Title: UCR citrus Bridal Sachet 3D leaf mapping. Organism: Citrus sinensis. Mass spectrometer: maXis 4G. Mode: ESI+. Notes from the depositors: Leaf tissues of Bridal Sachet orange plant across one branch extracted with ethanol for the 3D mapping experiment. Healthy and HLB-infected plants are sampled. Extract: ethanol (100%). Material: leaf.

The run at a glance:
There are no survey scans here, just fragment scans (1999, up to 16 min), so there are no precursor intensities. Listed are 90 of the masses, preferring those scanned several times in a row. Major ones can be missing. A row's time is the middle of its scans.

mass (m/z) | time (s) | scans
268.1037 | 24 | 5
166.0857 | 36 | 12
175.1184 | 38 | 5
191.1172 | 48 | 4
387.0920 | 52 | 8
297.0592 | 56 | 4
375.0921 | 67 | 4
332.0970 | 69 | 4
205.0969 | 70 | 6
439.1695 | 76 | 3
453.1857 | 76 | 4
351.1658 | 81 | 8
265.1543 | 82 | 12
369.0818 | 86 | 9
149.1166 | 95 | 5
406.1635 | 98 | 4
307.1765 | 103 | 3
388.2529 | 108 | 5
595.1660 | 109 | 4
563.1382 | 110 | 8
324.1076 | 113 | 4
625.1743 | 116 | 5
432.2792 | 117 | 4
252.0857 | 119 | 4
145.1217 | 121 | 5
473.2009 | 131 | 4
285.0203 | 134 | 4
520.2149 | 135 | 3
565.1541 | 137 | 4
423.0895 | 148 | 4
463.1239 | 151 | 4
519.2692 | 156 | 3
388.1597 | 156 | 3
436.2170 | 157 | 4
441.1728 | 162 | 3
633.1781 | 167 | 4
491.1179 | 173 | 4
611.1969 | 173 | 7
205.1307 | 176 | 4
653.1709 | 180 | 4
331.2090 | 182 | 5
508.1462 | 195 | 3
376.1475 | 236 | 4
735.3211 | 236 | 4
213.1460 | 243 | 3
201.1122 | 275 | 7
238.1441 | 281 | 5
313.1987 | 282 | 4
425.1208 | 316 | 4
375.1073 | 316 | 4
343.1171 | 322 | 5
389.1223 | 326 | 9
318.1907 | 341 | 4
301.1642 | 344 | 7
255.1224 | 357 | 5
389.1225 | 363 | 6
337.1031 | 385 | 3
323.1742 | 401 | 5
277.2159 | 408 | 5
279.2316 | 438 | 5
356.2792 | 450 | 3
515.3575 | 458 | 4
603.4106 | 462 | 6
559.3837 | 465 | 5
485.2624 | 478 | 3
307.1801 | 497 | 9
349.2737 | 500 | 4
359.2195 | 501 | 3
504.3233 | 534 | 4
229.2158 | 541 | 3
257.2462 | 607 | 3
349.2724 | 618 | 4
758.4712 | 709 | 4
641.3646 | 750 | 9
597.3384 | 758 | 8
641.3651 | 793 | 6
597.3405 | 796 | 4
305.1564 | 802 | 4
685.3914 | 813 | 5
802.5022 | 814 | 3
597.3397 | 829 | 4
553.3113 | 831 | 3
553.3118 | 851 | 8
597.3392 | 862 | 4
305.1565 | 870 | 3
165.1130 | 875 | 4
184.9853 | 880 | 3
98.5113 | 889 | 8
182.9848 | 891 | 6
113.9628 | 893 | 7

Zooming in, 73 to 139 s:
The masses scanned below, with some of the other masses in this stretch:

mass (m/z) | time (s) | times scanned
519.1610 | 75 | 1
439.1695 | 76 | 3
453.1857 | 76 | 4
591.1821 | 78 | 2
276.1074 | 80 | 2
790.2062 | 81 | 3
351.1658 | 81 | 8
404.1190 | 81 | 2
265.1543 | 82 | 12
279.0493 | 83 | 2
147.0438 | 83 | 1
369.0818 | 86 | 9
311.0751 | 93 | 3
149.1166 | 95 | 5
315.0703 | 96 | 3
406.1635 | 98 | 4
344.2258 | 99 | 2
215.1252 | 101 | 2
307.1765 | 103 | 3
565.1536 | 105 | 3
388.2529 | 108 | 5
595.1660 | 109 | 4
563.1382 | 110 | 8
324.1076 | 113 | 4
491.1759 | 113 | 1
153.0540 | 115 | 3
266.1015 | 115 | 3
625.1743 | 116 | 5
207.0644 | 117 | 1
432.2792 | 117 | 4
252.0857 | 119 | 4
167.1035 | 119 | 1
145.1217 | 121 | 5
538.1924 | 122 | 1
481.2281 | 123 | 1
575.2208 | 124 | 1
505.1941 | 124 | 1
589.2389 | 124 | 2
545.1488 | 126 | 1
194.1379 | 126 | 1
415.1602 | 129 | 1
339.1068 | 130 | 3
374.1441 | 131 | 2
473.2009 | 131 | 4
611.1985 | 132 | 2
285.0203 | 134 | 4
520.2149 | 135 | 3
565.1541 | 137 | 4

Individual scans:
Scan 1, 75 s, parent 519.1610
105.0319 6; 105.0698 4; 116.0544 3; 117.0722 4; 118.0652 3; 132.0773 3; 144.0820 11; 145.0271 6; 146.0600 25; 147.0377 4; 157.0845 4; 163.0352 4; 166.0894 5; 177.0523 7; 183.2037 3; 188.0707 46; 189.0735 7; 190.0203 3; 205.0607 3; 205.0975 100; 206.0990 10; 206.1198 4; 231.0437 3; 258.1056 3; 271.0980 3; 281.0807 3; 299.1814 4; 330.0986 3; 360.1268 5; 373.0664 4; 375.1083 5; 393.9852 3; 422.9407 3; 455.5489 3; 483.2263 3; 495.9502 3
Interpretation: Ion formula probably C24H27N2O11+. (p = 0.69).
Assigned peaks:
- 375.1083: C19H19O8+
- 360.1268: C15H22NO9+
- 205.0975: C11H13N2O2+
- 188.0707: C11H10NO2+
- 163.0352: C4H7N2O5+
- 146.0600: C9H8NO+
- 145.0271: C9H5O2+

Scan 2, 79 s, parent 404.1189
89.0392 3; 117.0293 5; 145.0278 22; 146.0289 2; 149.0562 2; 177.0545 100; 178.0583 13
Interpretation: Likely O-Feruloylgalactaric acid, COc1cc(C=CC(=O)OC(C(=O)O)C(O)C(O)C(O)C(=O)O)ccc1O (C16H18O11, [M+NH4]+). (p = 0.80).
Ranked candidates for C16H18O11 [M+NH4]+:
- O-Feruloylgalactaric acid, COc1cc(C=CC(=O)OC(C(=O)O)C(O)C(O)C(O)C(=O)O)ccc1O (0.80)
- other (0.20)
Assigned peaks:
- 177.0545: C10H9O3+ feruloyl acylium
- 145.0278: C9H5O2+

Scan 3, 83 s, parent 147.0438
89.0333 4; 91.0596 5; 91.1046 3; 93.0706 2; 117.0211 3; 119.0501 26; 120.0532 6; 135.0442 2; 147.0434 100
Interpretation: The ion is C9H7O2+. (p = 0.92).
Assigned peaks:
- 147.0434: C9H7O2+ (precursor)
- 119.0501: C8H7O+ (CO lost)

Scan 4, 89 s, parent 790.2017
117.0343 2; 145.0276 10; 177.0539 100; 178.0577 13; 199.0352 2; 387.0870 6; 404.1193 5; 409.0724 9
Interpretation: Appears at about the same time as scan 2, and the two masses fit one molecule, C16H18O11, as [M+NH4]+ there and [2M+NH4]+ here. That would make the ion C32H40NO22+.
Assigned peaks:
- 404.1193: C16H22NO11+
- 387.0870: C23H15O6+
- 177.0539: C10H9O3+
- 145.0276: C9H5O2+

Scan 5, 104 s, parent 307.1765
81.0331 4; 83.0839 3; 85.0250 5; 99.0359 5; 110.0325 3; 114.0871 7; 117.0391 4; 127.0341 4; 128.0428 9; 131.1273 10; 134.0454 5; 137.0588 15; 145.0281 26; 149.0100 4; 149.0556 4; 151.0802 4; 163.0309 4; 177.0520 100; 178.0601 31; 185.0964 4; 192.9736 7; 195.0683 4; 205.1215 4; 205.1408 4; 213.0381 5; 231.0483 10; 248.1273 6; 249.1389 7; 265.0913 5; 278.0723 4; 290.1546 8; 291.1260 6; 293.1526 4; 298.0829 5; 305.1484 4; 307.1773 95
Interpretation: Ion C15H23N4O3+, likely [M+H]+ of C15H22N4O3; structure open. (p = 0.96). Likely class: Cinnamic acids and derivatives.
Ranked candidates for C15H22N4O3 [M+H]+:
- Feruloyl agmatine, COc1cc(C=CC(=O)NCCCCNC(=N)N)ccc1O (0.21)
- other (0.79)
Assigned peaks:
- 307.1773: C15H23N4O3+ (precursor)
- 248.1273: C14H18NO3+ (CH5N3 lost)
- 185.0964: C13H13O+
- 178.0601: C8H8N3O2+
- 177.0520: C8H7N3O2+•
- 145.0281: C9H5O2+
- 137.0588: C8H9O2+
- 81.0331: C5H5O+

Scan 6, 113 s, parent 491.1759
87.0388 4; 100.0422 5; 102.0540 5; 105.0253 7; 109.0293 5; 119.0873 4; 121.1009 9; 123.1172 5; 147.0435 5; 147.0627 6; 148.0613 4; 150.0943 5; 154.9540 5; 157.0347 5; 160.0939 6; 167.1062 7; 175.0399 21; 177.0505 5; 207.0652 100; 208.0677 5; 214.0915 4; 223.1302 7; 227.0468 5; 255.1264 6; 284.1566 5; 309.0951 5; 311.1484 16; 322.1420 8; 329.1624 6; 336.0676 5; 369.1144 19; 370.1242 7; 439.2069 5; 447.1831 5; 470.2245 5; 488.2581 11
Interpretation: Ion formula probably C21H31O13+. (p = 0.82).
Assigned peaks:
- 447.1831: C20H31O11+ (CO2 lost)
- 311.1484: C16H23O6+
- 309.0951: C15H17O7+
- 207.0652: C11H11O4+
- 167.1062: C10H15O2+
- 147.0435: C9H7O2+
- 123.1172: C9H15+
- 121.1009: C9H13+
- 109.0293: C6H5O2+

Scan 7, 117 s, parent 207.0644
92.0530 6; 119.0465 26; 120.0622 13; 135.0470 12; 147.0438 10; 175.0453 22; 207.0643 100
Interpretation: Ion formula probably C11H11O4+.

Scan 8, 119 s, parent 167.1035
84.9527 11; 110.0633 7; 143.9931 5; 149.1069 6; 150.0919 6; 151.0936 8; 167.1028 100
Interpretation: Ion formula probably C6H11N6+. This scan alone may not settle the call.

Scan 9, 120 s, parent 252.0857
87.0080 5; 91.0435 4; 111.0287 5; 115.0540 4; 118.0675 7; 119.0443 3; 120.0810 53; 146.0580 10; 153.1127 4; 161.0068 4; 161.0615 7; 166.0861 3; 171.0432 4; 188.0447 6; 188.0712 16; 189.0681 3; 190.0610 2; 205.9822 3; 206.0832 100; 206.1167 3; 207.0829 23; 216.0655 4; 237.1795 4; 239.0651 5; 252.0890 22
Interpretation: The ion is C12H14NO5+. This scan alone may not settle the call.

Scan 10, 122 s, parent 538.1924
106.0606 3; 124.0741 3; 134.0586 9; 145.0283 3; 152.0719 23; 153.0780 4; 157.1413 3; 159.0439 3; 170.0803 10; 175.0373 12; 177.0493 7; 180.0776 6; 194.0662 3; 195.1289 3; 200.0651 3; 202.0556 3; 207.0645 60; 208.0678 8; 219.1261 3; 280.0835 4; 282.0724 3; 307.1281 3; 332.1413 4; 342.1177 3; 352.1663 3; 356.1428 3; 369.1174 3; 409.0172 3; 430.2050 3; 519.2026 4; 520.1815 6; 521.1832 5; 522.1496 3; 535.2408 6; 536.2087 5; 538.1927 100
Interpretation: Ion formula probably C25H32NO12+. This scan alone may not settle the call. (p = 0.81).
Assigned peaks:
- 538.1927: C25H32NO12+ (precursor)
- 520.1815: C25H30NO11+ (H2O lost)
- 369.1174: C17H21O9+
- 342.1177: C15H20NO8+
- 207.0645: C11H11O4+
- 202.0556: C4H12NO8+
- 194.0662: C6H12NO6+
- 170.0803: C8H12NO3+
- 159.0439: C10H7O2+
- 145.0283: C9H5O2+

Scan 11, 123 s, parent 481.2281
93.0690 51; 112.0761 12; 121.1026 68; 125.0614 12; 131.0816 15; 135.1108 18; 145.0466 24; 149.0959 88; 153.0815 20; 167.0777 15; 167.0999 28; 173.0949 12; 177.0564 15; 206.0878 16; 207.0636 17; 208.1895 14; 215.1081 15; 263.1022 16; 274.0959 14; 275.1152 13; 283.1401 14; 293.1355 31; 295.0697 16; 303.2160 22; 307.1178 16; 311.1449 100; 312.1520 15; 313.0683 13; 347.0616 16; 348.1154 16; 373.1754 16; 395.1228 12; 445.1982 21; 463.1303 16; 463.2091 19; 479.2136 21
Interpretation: The ion is C21H37O12+. This scan alone may not settle the call. Some main peaks are unassigned, so the spectrum may be mixed.

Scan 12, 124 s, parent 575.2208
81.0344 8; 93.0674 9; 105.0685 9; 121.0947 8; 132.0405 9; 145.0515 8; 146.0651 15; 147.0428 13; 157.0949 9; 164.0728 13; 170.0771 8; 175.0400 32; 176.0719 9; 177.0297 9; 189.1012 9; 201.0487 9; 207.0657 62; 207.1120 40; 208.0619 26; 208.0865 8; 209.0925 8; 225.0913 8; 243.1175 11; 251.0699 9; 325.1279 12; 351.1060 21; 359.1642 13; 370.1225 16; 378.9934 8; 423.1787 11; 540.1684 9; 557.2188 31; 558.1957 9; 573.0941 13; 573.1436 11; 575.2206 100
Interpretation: Neutral losses: NH3 to 558.1957. Low-mass fragments fit 81.0344 C5H5O+.

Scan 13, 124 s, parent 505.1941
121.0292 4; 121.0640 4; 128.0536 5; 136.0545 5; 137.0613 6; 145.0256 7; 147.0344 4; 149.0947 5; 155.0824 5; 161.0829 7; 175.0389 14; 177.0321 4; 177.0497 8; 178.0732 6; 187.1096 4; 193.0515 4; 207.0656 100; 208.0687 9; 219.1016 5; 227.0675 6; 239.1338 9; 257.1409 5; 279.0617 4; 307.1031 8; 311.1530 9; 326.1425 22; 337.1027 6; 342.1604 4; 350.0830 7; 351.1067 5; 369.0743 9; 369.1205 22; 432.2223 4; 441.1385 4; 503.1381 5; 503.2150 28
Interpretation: Ion formula probably C22H33O13+. This scan alone may not settle the call. (p = 0.71).
Ranked candidates for C22H32O13 [M+H]+:
- COc1cc(C=CC(=O)OCC2OC(OCC(C)(O)C(O)CO)C(O)C(O)C2O)cc(OC)c1O (0.10)
- COc1cc(C=CC(=O)OCC2OC(OCC(O)C(C)(O)CO)C(O)C(O)C2O)cc(OC)c1O (0.07)
- other (0.83)
Assigned peaks:
- 441.1385: C20H25O11+
- 307.1031: C12H19O9+
- 219.1016: C13H15O3+
- 207.0656: C11H11O4+
- 175.0389: C10H7O3+
- 121.0640: C8H9O+
- 121.0292: C7H5O2+

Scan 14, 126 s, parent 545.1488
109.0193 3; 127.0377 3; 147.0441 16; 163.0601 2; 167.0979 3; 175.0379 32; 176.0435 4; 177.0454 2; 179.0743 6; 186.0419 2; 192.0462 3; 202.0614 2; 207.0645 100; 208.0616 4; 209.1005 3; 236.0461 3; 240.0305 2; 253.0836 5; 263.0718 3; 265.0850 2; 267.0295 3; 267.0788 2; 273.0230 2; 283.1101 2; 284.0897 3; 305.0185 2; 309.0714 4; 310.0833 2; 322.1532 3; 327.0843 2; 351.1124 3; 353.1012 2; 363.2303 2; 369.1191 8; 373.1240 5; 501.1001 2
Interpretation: The ion is C23H29O15+. (p = 0.98).
Assigned peaks:
- 369.1191: C17H21O9+
- 207.0645: C11H11O4+
- 175.0379: C10H7O3+
- 147.0441: C9H7O2+

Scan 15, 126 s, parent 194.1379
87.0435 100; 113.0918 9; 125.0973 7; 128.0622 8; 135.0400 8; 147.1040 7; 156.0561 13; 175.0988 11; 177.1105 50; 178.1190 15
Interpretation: The ion is C8H20NO4+. (p = 0.93).
Assigned peaks:
- 87.0435: C4H7O2+

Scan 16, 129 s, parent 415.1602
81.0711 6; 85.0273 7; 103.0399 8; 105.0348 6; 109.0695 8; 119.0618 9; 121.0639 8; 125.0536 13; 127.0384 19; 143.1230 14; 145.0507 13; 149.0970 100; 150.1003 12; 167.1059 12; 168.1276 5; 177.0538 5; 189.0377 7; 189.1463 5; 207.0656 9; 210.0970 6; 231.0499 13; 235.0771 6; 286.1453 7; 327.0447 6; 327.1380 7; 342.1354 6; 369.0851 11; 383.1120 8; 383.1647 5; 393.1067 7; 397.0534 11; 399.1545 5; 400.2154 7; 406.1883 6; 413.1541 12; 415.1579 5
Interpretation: Ion formula probably C19H27O10+. (p = 0.51).
Assigned peaks:
- 231.0499: C9H11O7+
- 207.0656: C11H11O4+
- 177.0538: C10H9O3+
- 167.1059: C10H15O2+
- 149.0970: C10H13O+
- 127.0384: C6H7O3+
- 121.0639: C8H9O+
- 85.0273: C4H5O2+

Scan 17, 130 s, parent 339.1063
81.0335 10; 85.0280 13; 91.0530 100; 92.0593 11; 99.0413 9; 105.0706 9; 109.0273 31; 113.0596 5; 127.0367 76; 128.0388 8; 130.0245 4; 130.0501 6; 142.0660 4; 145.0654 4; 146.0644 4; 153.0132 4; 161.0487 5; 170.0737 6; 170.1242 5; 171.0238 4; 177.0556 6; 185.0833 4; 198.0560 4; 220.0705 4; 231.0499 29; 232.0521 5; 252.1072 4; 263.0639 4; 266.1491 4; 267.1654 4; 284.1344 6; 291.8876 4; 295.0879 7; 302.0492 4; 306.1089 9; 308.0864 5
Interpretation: Ion formula probably C16H19O8+. This scan alone may not settle the call. (p = 0.82).
Assigned peaks:
- 231.0499: C9H11O7+
- 113.0596: C6H9O2+
- 109.0273: C6H5O2+
- 105.0706: C8H9+
- 91.0530: C7H7+
- 85.0280: C4H5O2+
- 81.0335: C5H5O+

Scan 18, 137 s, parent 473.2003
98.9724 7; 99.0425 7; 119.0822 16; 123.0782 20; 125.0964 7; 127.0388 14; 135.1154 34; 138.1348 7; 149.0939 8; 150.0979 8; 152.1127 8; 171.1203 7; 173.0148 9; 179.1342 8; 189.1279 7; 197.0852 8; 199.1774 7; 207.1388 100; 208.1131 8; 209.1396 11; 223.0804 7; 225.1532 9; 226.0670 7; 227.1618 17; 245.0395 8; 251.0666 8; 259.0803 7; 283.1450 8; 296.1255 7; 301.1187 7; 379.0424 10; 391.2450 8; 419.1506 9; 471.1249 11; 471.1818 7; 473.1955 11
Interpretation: Ion formula probably C22H33O11+. This scan alone may not settle the call. (p = 0.71).
Assigned peaks:
- 473.1955: C22H33O11+ (precursor)
- 259.0803: C11H15O7+
- 223.0804: C8H15O7+
- 207.1388: C13H19O2+
- 189.1279: C13H17O+
- 127.0388: C6H7O3+
- 125.0964: C8H13O+

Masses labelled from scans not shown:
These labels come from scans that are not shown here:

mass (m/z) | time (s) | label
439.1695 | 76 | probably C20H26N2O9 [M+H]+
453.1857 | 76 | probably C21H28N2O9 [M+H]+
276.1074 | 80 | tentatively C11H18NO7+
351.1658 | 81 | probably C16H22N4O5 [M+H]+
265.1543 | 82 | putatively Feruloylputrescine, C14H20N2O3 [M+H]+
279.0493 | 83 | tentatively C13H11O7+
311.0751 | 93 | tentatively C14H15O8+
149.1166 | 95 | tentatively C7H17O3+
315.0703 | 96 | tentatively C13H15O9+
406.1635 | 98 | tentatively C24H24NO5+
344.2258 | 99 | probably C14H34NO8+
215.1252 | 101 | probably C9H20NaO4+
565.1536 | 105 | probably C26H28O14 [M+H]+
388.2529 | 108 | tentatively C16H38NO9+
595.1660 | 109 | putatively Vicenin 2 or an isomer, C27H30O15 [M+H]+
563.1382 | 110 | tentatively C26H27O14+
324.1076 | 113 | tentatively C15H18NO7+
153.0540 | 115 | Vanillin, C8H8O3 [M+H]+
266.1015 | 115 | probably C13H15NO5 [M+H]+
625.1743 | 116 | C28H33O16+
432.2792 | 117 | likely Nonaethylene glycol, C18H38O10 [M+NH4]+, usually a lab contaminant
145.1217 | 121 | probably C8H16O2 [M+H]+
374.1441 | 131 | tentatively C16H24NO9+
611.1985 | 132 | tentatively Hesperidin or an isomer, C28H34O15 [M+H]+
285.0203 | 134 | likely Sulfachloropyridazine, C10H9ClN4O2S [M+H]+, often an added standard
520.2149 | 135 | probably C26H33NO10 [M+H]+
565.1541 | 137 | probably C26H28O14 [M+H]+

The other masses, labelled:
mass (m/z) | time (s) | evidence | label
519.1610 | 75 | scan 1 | tentatively C24H27N2O11+
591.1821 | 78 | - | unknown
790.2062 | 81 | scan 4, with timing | probably [2M+NH4]+ of the molecule that gives 404.1190 (likely O-Feruloylgalactaric acid)
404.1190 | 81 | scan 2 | likely O-Feruloylgalactaric acid, C16H18O11 [M+NH4]+
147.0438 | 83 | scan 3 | C9H7O2+
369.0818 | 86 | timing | probably [M+H-H2O]+ of the molecule that gives 404.1190 (likely O-Feruloylgalactaric acid)
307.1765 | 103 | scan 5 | probably C15H22N4O3 [M+H]+
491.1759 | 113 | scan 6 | tentatively C21H31O13+
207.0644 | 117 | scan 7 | tentatively C11H11O4+
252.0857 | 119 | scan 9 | probably C12H14NO5+
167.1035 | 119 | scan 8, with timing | tentatively C6H11N6+, though it may just be [M+Na]+ of the molecule that gives 145.1217 (C8H16O2)
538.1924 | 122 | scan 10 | tentatively C25H32NO12+
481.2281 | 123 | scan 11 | probably C21H37O12+ (the spectrum may be mixed)
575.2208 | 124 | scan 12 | unknown
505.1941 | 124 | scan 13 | tentatively C22H33O13+
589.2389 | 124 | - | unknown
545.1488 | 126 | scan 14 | C23H29O15+
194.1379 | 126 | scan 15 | C8H20NO4+
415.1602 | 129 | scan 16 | tentatively C19H27O10+
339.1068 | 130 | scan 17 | tentatively C16H19O8+
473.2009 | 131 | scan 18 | tentatively C22H33O11+

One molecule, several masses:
- At 81 s, 3 masses probably come from one molecule, likely O-Feruloylgalactaric acid (C16H18O11): 404.1190 [M+NH4]+, 369.0818 [M+H-H2O]+ and 790.2062 [2M+NH4]+.